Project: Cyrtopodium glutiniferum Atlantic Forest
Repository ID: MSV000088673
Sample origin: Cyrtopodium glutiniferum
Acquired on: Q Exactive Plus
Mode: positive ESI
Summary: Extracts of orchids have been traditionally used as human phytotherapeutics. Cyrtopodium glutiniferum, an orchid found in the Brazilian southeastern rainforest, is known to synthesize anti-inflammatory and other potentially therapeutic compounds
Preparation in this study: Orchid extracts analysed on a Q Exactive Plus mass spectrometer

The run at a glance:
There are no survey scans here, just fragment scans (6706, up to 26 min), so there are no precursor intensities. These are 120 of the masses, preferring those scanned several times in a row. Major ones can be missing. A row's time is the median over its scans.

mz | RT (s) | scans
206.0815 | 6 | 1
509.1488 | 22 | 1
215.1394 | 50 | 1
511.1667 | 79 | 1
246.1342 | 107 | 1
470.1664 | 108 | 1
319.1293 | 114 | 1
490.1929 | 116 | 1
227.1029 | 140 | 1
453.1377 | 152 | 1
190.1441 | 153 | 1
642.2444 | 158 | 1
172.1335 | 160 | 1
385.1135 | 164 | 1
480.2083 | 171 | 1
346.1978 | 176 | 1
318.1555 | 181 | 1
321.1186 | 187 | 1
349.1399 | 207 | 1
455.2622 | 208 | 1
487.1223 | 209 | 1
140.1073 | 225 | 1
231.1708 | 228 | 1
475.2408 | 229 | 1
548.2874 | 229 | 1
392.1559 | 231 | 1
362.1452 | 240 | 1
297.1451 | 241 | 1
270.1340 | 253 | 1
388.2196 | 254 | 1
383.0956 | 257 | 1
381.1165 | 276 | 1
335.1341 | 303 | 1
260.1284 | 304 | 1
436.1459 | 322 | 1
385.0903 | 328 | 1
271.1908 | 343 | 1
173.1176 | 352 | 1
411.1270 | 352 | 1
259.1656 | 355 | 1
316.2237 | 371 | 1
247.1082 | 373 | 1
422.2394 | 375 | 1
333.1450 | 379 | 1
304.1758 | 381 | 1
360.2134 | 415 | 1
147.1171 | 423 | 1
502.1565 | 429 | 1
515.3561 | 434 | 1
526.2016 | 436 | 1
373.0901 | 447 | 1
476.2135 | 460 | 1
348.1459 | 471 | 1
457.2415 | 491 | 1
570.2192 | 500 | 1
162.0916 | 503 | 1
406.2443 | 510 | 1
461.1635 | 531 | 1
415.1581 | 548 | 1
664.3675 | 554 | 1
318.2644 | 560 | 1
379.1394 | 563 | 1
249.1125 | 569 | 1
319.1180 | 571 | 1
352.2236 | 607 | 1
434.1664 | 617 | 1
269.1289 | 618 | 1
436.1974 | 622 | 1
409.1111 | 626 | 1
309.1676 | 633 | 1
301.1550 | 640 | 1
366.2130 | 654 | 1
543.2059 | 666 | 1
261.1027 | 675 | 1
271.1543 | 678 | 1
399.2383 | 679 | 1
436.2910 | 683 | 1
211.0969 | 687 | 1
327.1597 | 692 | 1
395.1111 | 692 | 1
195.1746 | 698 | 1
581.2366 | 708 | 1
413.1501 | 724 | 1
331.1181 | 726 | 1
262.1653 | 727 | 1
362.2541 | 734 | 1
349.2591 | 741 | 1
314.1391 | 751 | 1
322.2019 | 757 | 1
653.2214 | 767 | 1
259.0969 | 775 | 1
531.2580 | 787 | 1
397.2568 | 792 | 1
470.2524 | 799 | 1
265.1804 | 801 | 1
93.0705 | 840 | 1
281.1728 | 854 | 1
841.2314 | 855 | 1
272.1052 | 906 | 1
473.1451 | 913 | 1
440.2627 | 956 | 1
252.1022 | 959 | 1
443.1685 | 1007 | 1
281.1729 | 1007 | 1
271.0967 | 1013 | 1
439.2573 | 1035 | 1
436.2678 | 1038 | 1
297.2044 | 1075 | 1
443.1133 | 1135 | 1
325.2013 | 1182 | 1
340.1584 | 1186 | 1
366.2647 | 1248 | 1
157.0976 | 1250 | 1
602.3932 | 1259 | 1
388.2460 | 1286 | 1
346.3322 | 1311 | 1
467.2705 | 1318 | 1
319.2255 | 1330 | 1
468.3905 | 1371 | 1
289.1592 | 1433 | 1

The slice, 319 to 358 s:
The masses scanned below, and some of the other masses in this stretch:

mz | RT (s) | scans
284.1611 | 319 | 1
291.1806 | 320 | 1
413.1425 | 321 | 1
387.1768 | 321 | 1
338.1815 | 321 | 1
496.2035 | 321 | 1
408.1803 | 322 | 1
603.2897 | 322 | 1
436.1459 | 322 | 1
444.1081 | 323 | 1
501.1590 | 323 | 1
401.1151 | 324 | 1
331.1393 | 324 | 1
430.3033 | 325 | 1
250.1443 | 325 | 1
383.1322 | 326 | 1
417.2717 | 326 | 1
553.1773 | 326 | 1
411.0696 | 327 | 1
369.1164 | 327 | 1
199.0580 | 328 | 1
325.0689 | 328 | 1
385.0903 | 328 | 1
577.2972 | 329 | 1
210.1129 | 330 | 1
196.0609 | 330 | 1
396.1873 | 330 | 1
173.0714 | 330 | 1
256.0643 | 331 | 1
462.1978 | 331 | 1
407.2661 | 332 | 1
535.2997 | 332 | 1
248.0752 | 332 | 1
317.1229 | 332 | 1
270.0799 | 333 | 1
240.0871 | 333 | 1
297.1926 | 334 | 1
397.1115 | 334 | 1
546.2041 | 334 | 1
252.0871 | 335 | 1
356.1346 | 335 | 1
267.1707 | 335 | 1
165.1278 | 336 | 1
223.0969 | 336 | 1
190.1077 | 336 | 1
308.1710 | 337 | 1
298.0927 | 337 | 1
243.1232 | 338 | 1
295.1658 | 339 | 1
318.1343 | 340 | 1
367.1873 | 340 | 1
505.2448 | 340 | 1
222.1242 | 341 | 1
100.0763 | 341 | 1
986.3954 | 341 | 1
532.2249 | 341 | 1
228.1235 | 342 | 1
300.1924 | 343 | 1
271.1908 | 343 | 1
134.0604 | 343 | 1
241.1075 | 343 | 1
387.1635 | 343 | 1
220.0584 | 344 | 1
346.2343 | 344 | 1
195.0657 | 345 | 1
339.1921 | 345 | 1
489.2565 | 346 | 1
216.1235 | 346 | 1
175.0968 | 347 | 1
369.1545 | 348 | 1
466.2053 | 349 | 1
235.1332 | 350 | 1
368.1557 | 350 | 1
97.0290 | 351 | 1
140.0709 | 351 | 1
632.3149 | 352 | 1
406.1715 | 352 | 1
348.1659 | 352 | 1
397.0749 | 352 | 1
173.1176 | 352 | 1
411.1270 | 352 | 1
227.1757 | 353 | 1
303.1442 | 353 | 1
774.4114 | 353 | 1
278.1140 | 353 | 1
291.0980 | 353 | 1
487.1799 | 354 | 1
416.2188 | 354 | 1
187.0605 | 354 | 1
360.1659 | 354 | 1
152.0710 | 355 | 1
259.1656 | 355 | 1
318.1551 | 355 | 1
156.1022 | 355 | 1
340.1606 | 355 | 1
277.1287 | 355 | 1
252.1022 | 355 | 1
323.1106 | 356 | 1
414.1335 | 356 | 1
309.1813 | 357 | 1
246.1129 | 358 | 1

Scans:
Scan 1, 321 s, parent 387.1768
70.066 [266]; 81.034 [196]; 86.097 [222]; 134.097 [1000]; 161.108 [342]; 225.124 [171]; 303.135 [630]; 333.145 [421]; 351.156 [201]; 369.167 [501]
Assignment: Best ion formula, uncertain: C17H27N2O8+.
Peak formulas, by exact mass:
- 369.167 C17H25N2O7+
- 351.156 C17H23N2O6+
- 303.135 C16H19N2O4+
- 225.124 C11H17N2O3+
- 161.108 C10H13N2+
- 134.097 C9H12N+
- 86.097 C5H12N+
- 81.034 C5H5O+
- 70.066 C4H8N+

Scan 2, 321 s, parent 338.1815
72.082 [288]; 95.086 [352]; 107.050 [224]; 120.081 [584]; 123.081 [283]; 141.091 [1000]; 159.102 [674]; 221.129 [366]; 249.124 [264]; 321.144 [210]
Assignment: The ion is C14H28NO8+.
Peak formulas, by exact mass:
- 159.102 C8H15O3+
- 141.091 C8H13O2+
- 123.081 C8H11O+
- 107.050 C7H7O+
- 95.086 C7H11+

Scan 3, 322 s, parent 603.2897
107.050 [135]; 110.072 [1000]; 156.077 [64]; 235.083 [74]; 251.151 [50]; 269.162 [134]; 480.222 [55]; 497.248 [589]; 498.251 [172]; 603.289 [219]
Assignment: Likely formula C27H38N8O8 ([M+H]+, ion C27H39N8O8+). Class: Polypeptides.
Peak formulas, by exact mass:
- 603.289 C27H39N8O8+ precursor
- 497.248 C20H33N8O7+
- 480.222 C20H30N7O7+
- 156.077 C6H10N3O2+
- 110.072 C5H8N3+
- 107.050 C7H7O+

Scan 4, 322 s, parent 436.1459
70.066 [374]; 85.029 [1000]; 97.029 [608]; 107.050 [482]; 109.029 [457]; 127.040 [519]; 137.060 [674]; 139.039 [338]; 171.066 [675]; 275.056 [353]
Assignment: Level 4: C17H26NO12+.
Peak formulas, by exact mass:
- 275.056 C14H11O6+
- 171.066 C8H11O4+
- 139.039 C7H7O3+
- 137.060 C8H9O2+
- 127.040 C6H7O3+
- 109.029 C6H5O2+
- 107.050 C7H7O+
- 97.029 C5H5O2+
- 85.029 C4H5O2+

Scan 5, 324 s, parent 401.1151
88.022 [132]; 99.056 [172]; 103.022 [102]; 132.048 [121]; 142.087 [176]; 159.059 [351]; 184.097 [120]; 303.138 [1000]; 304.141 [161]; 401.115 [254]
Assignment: Likely formula C13H25N2O8PS ([M+H]+, ion C13H26N2O8PS+).
Peak formulas, by exact mass:
- 401.115 C13H26N2O8PS+ precursor
- 303.138 C13H23N2O4S+
- 184.097 C9H14NO3+
- 159.059 C6H11N2OS+
- 142.087 C7H12NO2+
- 132.048 C5H10NOS+
- 103.022 C4H7OS+
- 99.056 C4H7N2O+
- 88.022 C3H6NS+
Ranked candidates for C13H25N2O8PS [M+H]+:
- S-acetylphosphopantotheine, CC(=O)SCCNC(=O)CCNC(=O)C(O)C(C)(C)COP(=O)(O)O 0.61
- none of these 0.39

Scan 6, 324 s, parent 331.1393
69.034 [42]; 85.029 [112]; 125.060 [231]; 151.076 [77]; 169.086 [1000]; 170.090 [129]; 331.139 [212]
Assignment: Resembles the [M+H]+ spectrum of 2-methyl-3-[(2S,3R,4S,5S,6R)-3,4,5-trihydroxy-6-(hydroxymethyl)oxan-2-yl]oxypyran-4-one (Cc1occc(=O)c1OC1OC(CO)C(O)C(O)C1O, m/z 289.0918); the precursor differs by +C3H6. Ion C15H23O8+, neutral C15H22O8. The formula is firmer than the structure.
Peak formulas, by exact mass:
- 331.139 C15H23O8+ precursor
- 169.086 C9H13O3+
- 151.076 C9H11O2+
- 85.029 C4H5O2+
- 69.034 C4H5O+

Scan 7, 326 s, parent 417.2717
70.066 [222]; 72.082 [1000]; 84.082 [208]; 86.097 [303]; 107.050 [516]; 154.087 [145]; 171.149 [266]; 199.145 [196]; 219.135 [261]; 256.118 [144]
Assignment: Best ion formula, uncertain: C19H37N4O6+.
Peak formulas, by exact mass:
- 256.118 C10H16N4O4+•
- 219.135 C9H19N2O4+
- 199.145 C10H19N2O2+
- 171.149 C9H19N2O+
- 154.087 C8H12NO2+
- 107.050 C7H7O+
- 86.097 C5H12N+
- 84.082 C5H10N+
- 72.082 C4H10N+
- 70.066 C4H8N+

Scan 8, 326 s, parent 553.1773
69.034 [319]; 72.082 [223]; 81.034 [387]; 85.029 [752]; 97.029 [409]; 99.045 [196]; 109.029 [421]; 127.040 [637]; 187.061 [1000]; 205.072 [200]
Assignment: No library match. No formula scored well. By mass alone: 127.040 C6H7O3+, 109.029 C6H5O2+, 99.045 C5H7O2+, 97.029 C5H5O2+, 85.029 C4H5O2+, 81.034 C5H5O+.

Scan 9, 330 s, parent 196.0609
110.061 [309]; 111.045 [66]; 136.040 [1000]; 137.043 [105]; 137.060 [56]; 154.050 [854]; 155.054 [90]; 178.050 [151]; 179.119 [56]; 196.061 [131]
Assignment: Likely formula C9H9NO4 ([M+H]+, ion C9H10NO4+).
Peak formulas, by exact mass:
- 196.061 C9H10NO4+ precursor
- 178.050 C9H8NO3+
- 154.050 C7H8NO3+
- 137.060 C8H9O2+
- 136.040 C7H6NO2+
- 111.045 C6H7O2+
- 110.061 C6H8NO+
Ranked candidates for C9H9NO4 [M+H]+:
- 3-Acetamido-4-hydroxybenzoic acid, CC(=O)Nc1cc(C(=O)O)ccc1O 0.16
- 4-acetamido-3-hydroxybenzoic acid, CC(=O)Nc1ccc(C(=O)O)cc1O 0.04
- none of these 0.80

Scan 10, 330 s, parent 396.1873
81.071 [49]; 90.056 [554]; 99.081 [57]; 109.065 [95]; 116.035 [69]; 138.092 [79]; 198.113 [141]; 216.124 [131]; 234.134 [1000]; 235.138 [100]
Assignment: Likely formula C16H29NO10 ([M+H]+, ion C16H30NO10+).
Peak formulas, by exact mass:
- 234.134 C10H20NO5+
- 216.124 C10H18NO4+
- 198.113 C10H16NO3+
- 138.092 C8H12NO+
- 116.035 C4H6NO3+
- 109.065 C7H9O+
- 99.081 C6H11O+
- 90.056 C3H8NO2+
- 81.071 C6H9+

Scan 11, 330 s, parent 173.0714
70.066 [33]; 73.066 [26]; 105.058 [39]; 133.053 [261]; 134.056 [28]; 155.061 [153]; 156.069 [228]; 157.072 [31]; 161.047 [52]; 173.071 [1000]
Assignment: The ion is C10H9N2O+.
Peak formulas, by exact mass:
- 173.071 C10H9N2O+ precursor
- 156.069 C10H8N2+•
- 155.061 C10H7N2+
- 133.053 C8H7NO+•
- 105.058 C7H7N+•

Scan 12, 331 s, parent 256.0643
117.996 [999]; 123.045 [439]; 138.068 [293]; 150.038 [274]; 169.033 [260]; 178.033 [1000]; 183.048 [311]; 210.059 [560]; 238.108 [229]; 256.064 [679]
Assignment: Likely formula C11H13NO4S ([M+H]+, ion C11H14NO4S+).
Peak formulas, by exact mass:
- 256.064 C11H14NO4S+ precursor
- 210.059 C10H12NO2S+
- 183.048 C9H11O2S+
- 178.033 C9H8NOS+
- 169.033 C8H9O2S+
- 150.038 C8H8NS+
- 138.068 C8H10O2+•
- 123.045 C7H7O2+
- 117.996 C3H4NO2S+

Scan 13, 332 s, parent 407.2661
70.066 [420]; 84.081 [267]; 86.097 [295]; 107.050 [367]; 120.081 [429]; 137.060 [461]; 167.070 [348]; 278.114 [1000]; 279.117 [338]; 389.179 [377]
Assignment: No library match. Ranked ion formulas (unconfirmed): C21H35N4O4+, score 0.31. By mass alone: 137.060 C8H9O2+, 120.081 C8H10N+, 107.050 C7H7O+, 86.097 C5H12N+, 84.081 C5H10N+, 70.066 C4H8N+. Possible markers: 120.081 (phenylalanine immonium), 86.097 (leucine or isoleucine immonium), 84.081 (lysine or pipecolate immonium).

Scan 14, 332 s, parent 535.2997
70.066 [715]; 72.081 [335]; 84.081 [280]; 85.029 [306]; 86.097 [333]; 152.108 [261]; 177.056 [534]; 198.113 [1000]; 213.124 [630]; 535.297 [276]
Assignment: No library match. No formula scored well. By mass alone: 152.108 C9H14NO+, 86.097 C5H12N+, 85.029 C4H5O2+, 84.081 C5H10N+, 72.081 C4H10N+, 70.066 C4H8N+. Possible markers: 86.097 (leucine or isoleucine immonium), 84.081 (lysine or pipecolate immonium), 70.066 (proline immonium).

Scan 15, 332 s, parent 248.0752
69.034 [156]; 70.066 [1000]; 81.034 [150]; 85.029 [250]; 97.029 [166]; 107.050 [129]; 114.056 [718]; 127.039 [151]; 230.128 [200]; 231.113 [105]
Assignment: Best ion formula, uncertain: C12H11N2O4+. What was isolated is the M+1 isotope of that ion.

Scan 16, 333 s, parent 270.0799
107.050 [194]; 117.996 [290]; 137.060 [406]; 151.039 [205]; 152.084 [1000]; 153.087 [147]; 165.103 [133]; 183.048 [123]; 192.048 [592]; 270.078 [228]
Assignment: Likely formula C12H15NO4S ([M+H]+, ion C12H16NO4S+).
Peak formulas, by exact mass:
- 270.078 C12H16NO4S+ precursor
- 192.048 C10H10NOS+
- 183.048 C9H11O2S+
- 152.084 C9H12O2+•
- 151.039 C8H7O3+
- 137.060 C8H9O2+
- 117.996 C3H4NO2S+
- 107.050 C7H7O+

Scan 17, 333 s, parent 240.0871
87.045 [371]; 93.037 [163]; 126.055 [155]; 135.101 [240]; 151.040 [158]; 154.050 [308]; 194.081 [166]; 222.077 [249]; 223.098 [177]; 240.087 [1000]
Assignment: Likely formula C11H13NO5 ([M+H]+, ion C11H14NO5+).
Peak formulas, by exact mass:
- 240.087 C11H14NO5+ precursor
- 222.077 C11H12NO4+
- 194.081 C10H12NO3+
- 154.050 C7H8NO3+
- 151.040 C8H7O3+
- 126.055 C6H8NO2+
- 87.045 C4H7O2+

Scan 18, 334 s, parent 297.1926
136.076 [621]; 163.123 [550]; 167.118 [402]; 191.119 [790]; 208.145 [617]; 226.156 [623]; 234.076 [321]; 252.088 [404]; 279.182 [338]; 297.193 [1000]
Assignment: Likely formula C14H24N4O3 ([M+H]+, ion C14H25N4O3+).
Peak formulas, by exact mass:
- 297.193 C14H25N4O3+ precursor
- 279.182 C14H23N4O2+
- 226.156 C11H20N3O2+
- 208.145 C11H18N3O+
- 191.119 C11H15N2O+
- 167.118 C9H15N2O+
- 163.123 C10H15N2+
- 136.076 C8H10NO+

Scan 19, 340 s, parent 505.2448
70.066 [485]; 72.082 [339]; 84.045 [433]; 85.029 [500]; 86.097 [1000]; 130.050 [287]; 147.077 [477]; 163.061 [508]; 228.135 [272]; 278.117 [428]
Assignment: Likely formula C20H36N6O7S ([M+H]+, ion C20H37N6O7S+). This scan alone may not settle the call.
Peak formulas, by exact mass:
- 228.135 C10H18N3O3+
- 163.061 C6H11O5+
- 147.077 C5H11N2O3+
- 130.050 C5H8NO3+
- 86.097 C5H12N+
- 85.029 C4H5O2+
- 84.045 C4H6NO+
- 72.082 C4H10N+
- 70.066 C4H8N+
Ranked candidates for C20H36N6O7S [M+H]+:
- CSCCC(NC(=O)C(CC(N)=O)NC(=O)C(N)CC(C)C)C(=O)NC(CCC(N)=O)C(=O)O (in silico) 0.14
- none of these 0.86

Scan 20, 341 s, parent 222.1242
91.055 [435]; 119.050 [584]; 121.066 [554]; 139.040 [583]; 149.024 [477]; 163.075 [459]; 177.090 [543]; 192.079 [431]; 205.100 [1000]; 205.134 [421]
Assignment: Best ion formula, uncertain: C11H16N3O2+.
Peak formulas, by exact mass:
- 192.079 C9H10N3O2+
- 177.090 C9H11N3O+•
- 121.066 C8H9O+
- 119.050 C8H7O+
- 91.055 C7H7+

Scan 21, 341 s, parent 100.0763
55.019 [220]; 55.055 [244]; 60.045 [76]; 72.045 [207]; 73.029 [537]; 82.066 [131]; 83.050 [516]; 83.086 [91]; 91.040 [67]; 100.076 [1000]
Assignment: The ion is C5H10NO+.
Peak formulas, by exact mass:
- 100.076 C5H10NO+ precursor
- 83.050 C5H7O+
- 82.066 C5H8N+
- 72.045 C3H6NO+
- 60.045 C2H6NO+
- 55.055 C4H7+
- 55.019 C3H3O+

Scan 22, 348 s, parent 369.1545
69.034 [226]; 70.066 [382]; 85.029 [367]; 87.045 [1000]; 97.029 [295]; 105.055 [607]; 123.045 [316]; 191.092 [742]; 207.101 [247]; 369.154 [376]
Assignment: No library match. No formula scored well. Mass differences fit C6H10O5 to 207.101. By mass alone: 123.045 C7H7O2+, 105.055 C4H9O3+, 97.029 C5H5O2+, 87.045 C4H7O2+, 85.029 C4H5O2+, 70.066 C4H8N+, 69.034 C4H5O+. Possible markers: 70.066 (proline immonium).

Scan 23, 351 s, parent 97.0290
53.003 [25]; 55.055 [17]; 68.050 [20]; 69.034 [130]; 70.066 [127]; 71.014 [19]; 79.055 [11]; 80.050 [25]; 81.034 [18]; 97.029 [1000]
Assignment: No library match. No formula scored well. Mass differences fit CO to 69.034. By mass alone: 81.034 C5H5O+, 71.014 C3H3O2+, 69.034 C4H5O+.

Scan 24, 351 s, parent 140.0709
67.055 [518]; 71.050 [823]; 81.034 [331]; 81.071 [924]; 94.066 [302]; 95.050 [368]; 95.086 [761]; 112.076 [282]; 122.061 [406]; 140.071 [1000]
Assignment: The ion is C7H10NO2+.
Peak formulas, by exact mass:
- 140.071 C7H10NO2+ precursor
- 122.061 C7H8NO+
- 112.076 C6H10NO+
- 95.050 C6H7O+
- 94.066 C6H8N+
- 81.071 C6H9+
- 81.034 C5H5O+
- 71.050 C4H7O+
- 67.055 C5H7+

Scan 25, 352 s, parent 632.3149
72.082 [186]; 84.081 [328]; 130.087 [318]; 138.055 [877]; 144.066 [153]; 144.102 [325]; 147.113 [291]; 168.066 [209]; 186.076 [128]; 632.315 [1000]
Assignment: Likely formula C27H45N5O12 ([M+H]+, ion C27H46N5O12+). Class: Carboxylic acids and derivatives.
Peak formulas, by exact mass:
- 632.315 C27H46N5O12+ precursor
- 186.076 C8H12NO4+
- 168.066 C8H10NO3+
- 147.113 C6H15N2O2+
- 144.102 C7H14NO2+
- 144.066 C6H10NO3+
- 138.055 C7H8NO2+
- 130.087 C6H12NO2+
- 84.081 C5H10N+
- 72.082 C4H10N+

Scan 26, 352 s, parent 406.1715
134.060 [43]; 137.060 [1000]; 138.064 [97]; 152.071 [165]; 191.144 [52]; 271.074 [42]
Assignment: Likely formula C17H24O10 ([M+NH4]+, ion C17H28NO10+).
Peak formulas, by exact mass:
- 191.144 C13H19O+
- 152.071 C8H10NO2+
- 137.060 C8H9O2+

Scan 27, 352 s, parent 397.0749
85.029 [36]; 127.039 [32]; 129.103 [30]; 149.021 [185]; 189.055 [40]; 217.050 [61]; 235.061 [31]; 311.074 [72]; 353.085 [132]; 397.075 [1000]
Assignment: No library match. No formula scored well. Mass differences fit CO2 to 353.085, C3H2O3 to 311.074. By mass alone: 129.103 C6H13N2O+, 127.039 C6H7O3+, 85.029 C4H5O2+.

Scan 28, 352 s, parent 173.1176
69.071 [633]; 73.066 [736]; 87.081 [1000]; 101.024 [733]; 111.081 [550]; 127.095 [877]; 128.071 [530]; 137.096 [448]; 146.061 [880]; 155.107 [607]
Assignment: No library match. No formula scored well. Mass differences fit H2O to 155.107, 2 H2O to 137.096. By mass alone: 155.107 C9H15O2+, 128.071 C6H10NO2+, 111.081 C7H11O+, 101.024 C4H5O3+, 87.081 C5H11O+, 73.066 C4H9O+, 69.071 C5H9+.

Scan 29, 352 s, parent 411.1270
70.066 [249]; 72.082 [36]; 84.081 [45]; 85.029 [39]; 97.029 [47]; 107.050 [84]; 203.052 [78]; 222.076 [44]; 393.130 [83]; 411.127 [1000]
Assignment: Appears at about the same time as scan 26, and the two masses fit one molecule, C17H24O10, as [M+NH4]+ there and [M+Na]+ here. Going by this scan only: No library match. No formula scored well. By mass alone: 107.050 C7H7O+, 97.029 C5H5O2+, 85.029 C4H5O2+, 84.081 C5H10N+, 72.082 C4H10N+, 70.066 C4H8N+. Possible markers: 84.081 (lysine or pipecolate immonium), 70.066 (proline immonium).

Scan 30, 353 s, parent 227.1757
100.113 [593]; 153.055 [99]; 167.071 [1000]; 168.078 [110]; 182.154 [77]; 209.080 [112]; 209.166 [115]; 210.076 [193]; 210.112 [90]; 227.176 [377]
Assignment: Best ion formula, uncertain: C12H23N2O2+. Some main peaks are unassigned, so the spectrum may be mixed.

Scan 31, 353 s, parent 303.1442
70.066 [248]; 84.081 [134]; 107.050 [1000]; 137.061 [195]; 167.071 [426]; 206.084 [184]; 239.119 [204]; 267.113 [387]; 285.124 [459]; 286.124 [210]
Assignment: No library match. No formula scored well. By mass alone: 137.061 C8H9O2+, 107.050 C7H7O+, 84.081 C5H10N+, 70.066 C4H8N+. Possible markers: 70.066 (proline immonium).

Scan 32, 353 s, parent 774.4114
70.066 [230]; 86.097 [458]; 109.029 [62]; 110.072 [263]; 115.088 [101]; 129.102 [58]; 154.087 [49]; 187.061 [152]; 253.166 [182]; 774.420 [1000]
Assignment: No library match. No formula scored well. By mass alone: 154.087 C8H12NO2+, 115.088 C5H11N2O+, 110.072 C5H8N3+, 109.029 C6H5O2+, 86.097 C5H12N+, 70.066 C4H8N+. Possible markers: 110.072 (histidine immonium), 86.097 (leucine or isoleucine immonium), 70.066 (proline immonium).

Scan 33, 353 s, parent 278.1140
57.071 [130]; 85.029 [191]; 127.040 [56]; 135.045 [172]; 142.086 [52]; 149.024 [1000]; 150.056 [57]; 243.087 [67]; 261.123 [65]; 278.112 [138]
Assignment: Likely formula C13H15N3O4 ([M+H]+, ion C13H16N3O4+).
Peak formulas, by exact mass:
- 278.112 C13H16N3O4+ precursor
- 150.056 C8H8NO2+
- 149.024 C8H5O3+
- 142.086 C7H12NO2+
- 135.045 C8H7O2+
- 127.040 C6H7O3+
- 85.029 C4H5O2+
- 57.071 C4H9+

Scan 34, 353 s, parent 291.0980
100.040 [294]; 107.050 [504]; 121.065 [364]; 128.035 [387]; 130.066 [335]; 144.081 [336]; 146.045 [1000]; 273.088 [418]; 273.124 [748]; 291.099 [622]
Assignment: Likely formula C14H14N2O5 ([M+H]+, ion C14H15N2O5+).
Peak formulas, by exact mass:
- 291.099 C14H15N2O5+ precursor
- 273.088 C14H13N2O4+
- 146.045 C5H8NO4+
- 144.081 C10H10N+
- 130.066 C9H8N+
- 128.035 C5H6NO3+
- 121.065 C8H9O+
- 107.050 C7H7O+
- 100.040 C4H6NO2+

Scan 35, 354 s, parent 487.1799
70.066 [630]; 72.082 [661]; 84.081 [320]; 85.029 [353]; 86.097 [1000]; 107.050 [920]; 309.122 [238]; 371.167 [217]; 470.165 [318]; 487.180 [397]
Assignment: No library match. No formula scored well. By mass alone: 107.050 C7H7O+, 86.097 C5H12N+, 85.029 C4H5O2+, 84.081 C5H10N+, 72.082 C4H10N+, 70.066 C4H8N+. Possible markers: 86.097 (leucine or isoleucine immonium), 84.081 (lysine or pipecolate immonium), 70.066 (proline immonium).

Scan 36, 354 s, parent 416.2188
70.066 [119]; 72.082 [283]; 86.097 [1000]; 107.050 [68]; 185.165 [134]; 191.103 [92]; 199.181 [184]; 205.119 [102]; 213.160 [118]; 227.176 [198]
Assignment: Likely formula C22H29N3O5 ([M+H]+, ion C22H30N3O5+). This scan alone may not settle the call.
Peak formulas, by exact mass:
- 227.176 C12H23N2O2+
- 213.160 C11H21N2O2+
- 205.119 C8H17N2O4+
- 199.181 C11H23N2O+
- 191.103 C7H15N2O4+
- 185.165 C10H21N2O+
- 107.050 C7H7O+
- 86.097 C5H12N+
- 72.082 C4H10N+
- 70.066 C4H8N+

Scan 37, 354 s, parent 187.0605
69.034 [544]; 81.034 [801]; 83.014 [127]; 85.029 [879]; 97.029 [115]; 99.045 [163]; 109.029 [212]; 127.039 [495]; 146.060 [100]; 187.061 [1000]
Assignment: The ion is C8H11O5+.
Peak formulas, by exact mass:
- 187.061 C8H11O5+ precursor
- 127.039 C6H7O3+
- 109.029 C6H5O2+
- 99.045 C5H7O2+
- 97.029 C5H5O2+
- 85.029 C4H5O2+
- 83.014 C4H3O2+
- 81.034 C5H5O+
- 69.034 C4H5O+

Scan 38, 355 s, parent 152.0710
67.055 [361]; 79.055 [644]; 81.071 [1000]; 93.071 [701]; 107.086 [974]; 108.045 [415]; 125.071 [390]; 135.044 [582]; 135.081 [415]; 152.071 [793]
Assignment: The ion is C8H10NO2+.
Peak formulas, by exact mass:
- 152.071 C8H10NO2+ precursor
- 135.044 C8H7O2+
- 108.045 C6H6NO+
- 93.071 C7H9+
- 81.071 C6H9+
- 79.055 C6H7+
- 67.055 C5H7+

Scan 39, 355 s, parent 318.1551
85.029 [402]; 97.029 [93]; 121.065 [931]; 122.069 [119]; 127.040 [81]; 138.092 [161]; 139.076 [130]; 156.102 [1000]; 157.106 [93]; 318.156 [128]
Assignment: The ion is C14H24NO7+.
Peak formulas, by exact mass:
- 318.156 C14H24NO7+ precursor
- 156.102 C8H14NO2+
- 139.076 C8H11O2+
- 138.092 C8H12NO+
- 127.040 C6H7O3+
- 121.065 C8H9O+
- 97.029 C5H5O2+
- 85.029 C4H5O2+

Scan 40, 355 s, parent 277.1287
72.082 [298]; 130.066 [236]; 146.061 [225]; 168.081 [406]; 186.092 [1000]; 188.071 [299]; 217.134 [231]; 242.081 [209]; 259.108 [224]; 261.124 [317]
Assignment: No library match. No formula scored well. By mass alone: 146.061 C9H8NO+, 130.066 C9H8N+, 72.082 C4H10N+. Possible markers: 130.066 (indole methylene).

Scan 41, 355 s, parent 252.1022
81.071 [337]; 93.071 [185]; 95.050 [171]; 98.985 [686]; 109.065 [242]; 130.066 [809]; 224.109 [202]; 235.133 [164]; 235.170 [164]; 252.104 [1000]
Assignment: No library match. No formula scored well. Mass differences fit CO to 224.109. By mass alone: 130.066 C9H8N+, 95.050 C6H7O+, 93.071 C7H9+, 81.071 C6H9+. Possible markers: 130.066 (indole methylene).

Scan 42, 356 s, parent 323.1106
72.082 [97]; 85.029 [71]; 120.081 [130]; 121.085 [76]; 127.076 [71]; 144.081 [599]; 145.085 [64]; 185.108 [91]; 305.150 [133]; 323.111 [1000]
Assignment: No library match. No formula scored well. By mass alone: 144.081 C10H10N+, 127.076 C7H11O2+, 120.081 C8H10N+, 85.029 C4H5O2+, 72.082 C4H10N+. Possible markers: 120.081 (phenylalanine immonium).

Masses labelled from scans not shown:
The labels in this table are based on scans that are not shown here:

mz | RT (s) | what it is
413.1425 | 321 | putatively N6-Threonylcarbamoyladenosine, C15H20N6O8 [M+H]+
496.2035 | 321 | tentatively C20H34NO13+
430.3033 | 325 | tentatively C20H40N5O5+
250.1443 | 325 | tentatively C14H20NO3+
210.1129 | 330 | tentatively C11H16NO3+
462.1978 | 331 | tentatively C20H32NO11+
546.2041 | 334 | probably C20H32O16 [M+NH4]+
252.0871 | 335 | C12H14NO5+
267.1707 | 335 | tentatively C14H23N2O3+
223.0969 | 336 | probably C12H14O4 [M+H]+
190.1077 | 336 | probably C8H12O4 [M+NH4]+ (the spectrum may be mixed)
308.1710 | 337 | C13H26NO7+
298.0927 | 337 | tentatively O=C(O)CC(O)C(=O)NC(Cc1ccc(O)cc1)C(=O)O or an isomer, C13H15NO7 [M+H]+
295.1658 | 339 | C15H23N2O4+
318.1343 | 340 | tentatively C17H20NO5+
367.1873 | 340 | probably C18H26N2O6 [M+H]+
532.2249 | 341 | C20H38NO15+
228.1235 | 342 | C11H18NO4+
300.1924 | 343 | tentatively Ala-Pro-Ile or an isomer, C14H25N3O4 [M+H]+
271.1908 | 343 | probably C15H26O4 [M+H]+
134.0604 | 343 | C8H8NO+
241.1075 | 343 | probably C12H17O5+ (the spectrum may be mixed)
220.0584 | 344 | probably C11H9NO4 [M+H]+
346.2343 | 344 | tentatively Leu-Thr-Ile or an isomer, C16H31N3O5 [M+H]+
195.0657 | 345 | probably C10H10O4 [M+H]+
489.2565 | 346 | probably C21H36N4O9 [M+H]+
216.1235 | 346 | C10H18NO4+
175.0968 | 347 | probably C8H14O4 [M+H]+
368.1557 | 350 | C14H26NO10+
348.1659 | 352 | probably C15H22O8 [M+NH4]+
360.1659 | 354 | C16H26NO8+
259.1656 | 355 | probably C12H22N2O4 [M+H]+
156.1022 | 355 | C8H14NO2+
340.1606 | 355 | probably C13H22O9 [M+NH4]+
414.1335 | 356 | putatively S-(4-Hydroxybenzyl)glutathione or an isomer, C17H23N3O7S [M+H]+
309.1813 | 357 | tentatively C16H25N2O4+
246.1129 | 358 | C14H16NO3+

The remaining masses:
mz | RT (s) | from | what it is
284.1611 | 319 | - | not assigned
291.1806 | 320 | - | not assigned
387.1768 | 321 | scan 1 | tentatively C17H27N2O8+
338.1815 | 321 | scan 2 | C14H28NO8+
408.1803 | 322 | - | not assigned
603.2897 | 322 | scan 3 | probably C27H38N8O8 [M+H]+
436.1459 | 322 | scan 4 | C17H26NO12+
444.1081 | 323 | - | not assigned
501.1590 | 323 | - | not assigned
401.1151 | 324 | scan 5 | probably C13H25N2O8PS [M+H]+
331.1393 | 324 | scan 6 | probably C15H22O8 [M+H]+
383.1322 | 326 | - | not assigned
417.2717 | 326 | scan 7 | tentatively C19H37N4O6+
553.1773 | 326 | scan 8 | not assigned
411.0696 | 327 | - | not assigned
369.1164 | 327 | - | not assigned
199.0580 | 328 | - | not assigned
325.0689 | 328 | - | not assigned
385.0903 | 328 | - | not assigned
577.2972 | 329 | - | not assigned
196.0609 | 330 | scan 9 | probably C9H9NO4 [M+H]+
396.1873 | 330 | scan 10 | probably C16H29NO10 [M+H]+
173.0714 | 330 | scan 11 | C10H9N2O+
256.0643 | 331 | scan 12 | probably C11H13NO4S [M+H]+
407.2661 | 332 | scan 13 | not assigned
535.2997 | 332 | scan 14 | not assigned
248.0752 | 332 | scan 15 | perhaps an isotope peak of C12H11N2O4+
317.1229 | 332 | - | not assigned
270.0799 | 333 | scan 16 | probably C12H15NO4S [M+H]+
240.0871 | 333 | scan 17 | probably C11H13NO5 [M+H]+
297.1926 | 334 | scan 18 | probably C14H24N4O3 [M+H]+
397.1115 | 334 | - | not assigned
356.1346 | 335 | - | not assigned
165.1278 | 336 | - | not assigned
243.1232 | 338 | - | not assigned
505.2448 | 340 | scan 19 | probably C20H36N6O7S [M+H]+
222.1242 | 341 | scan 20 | tentatively C11H16N3O2+
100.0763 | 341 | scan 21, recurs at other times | C5H10NO+ (perhaps background, or a peak's tail)
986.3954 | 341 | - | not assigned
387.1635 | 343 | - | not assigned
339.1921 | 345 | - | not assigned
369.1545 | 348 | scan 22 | not assigned
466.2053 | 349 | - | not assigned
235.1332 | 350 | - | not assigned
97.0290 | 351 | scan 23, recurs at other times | not assigned (perhaps background, or a peak's tail)
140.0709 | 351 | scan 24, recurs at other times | C7H10NO2+ (perhaps background, or a peak's tail)
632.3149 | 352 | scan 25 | probably C27H45N5O12 [M+H]+
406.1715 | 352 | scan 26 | probably C17H24O10 [M+NH4]+
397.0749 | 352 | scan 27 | not assigned
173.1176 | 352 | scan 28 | not assigned
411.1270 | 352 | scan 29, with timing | probably [M+Na]+ of the molecule that gives 406.1715 (C17H24O10)
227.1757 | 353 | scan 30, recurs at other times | tentatively C12H23N2O2+ (the spectrum may be mixed) (perhaps background, or a peak's tail)
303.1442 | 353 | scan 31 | not assigned
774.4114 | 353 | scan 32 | not assigned
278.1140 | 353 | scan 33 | probably C13H15N3O4 [M+H]+
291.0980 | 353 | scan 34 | probably C14H14N2O5 [M+H]+
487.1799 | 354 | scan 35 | not assigned
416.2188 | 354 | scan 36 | probably C22H29N3O5 [M+H]+
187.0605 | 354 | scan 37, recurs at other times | C8H11O5+ (perhaps background, or a peak's tail)
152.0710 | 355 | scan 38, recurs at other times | C8H10NO2+ (perhaps background, or a peak's tail)
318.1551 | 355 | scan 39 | C14H24NO7+
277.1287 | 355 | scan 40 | not assigned
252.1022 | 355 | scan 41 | not assigned
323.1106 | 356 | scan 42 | not assigned

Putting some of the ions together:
- At 352 s, 2 masses probably come from one molecule, C17H24O10: 406.1715 [M+NH4]+ and 411.1270 [M+Na]+.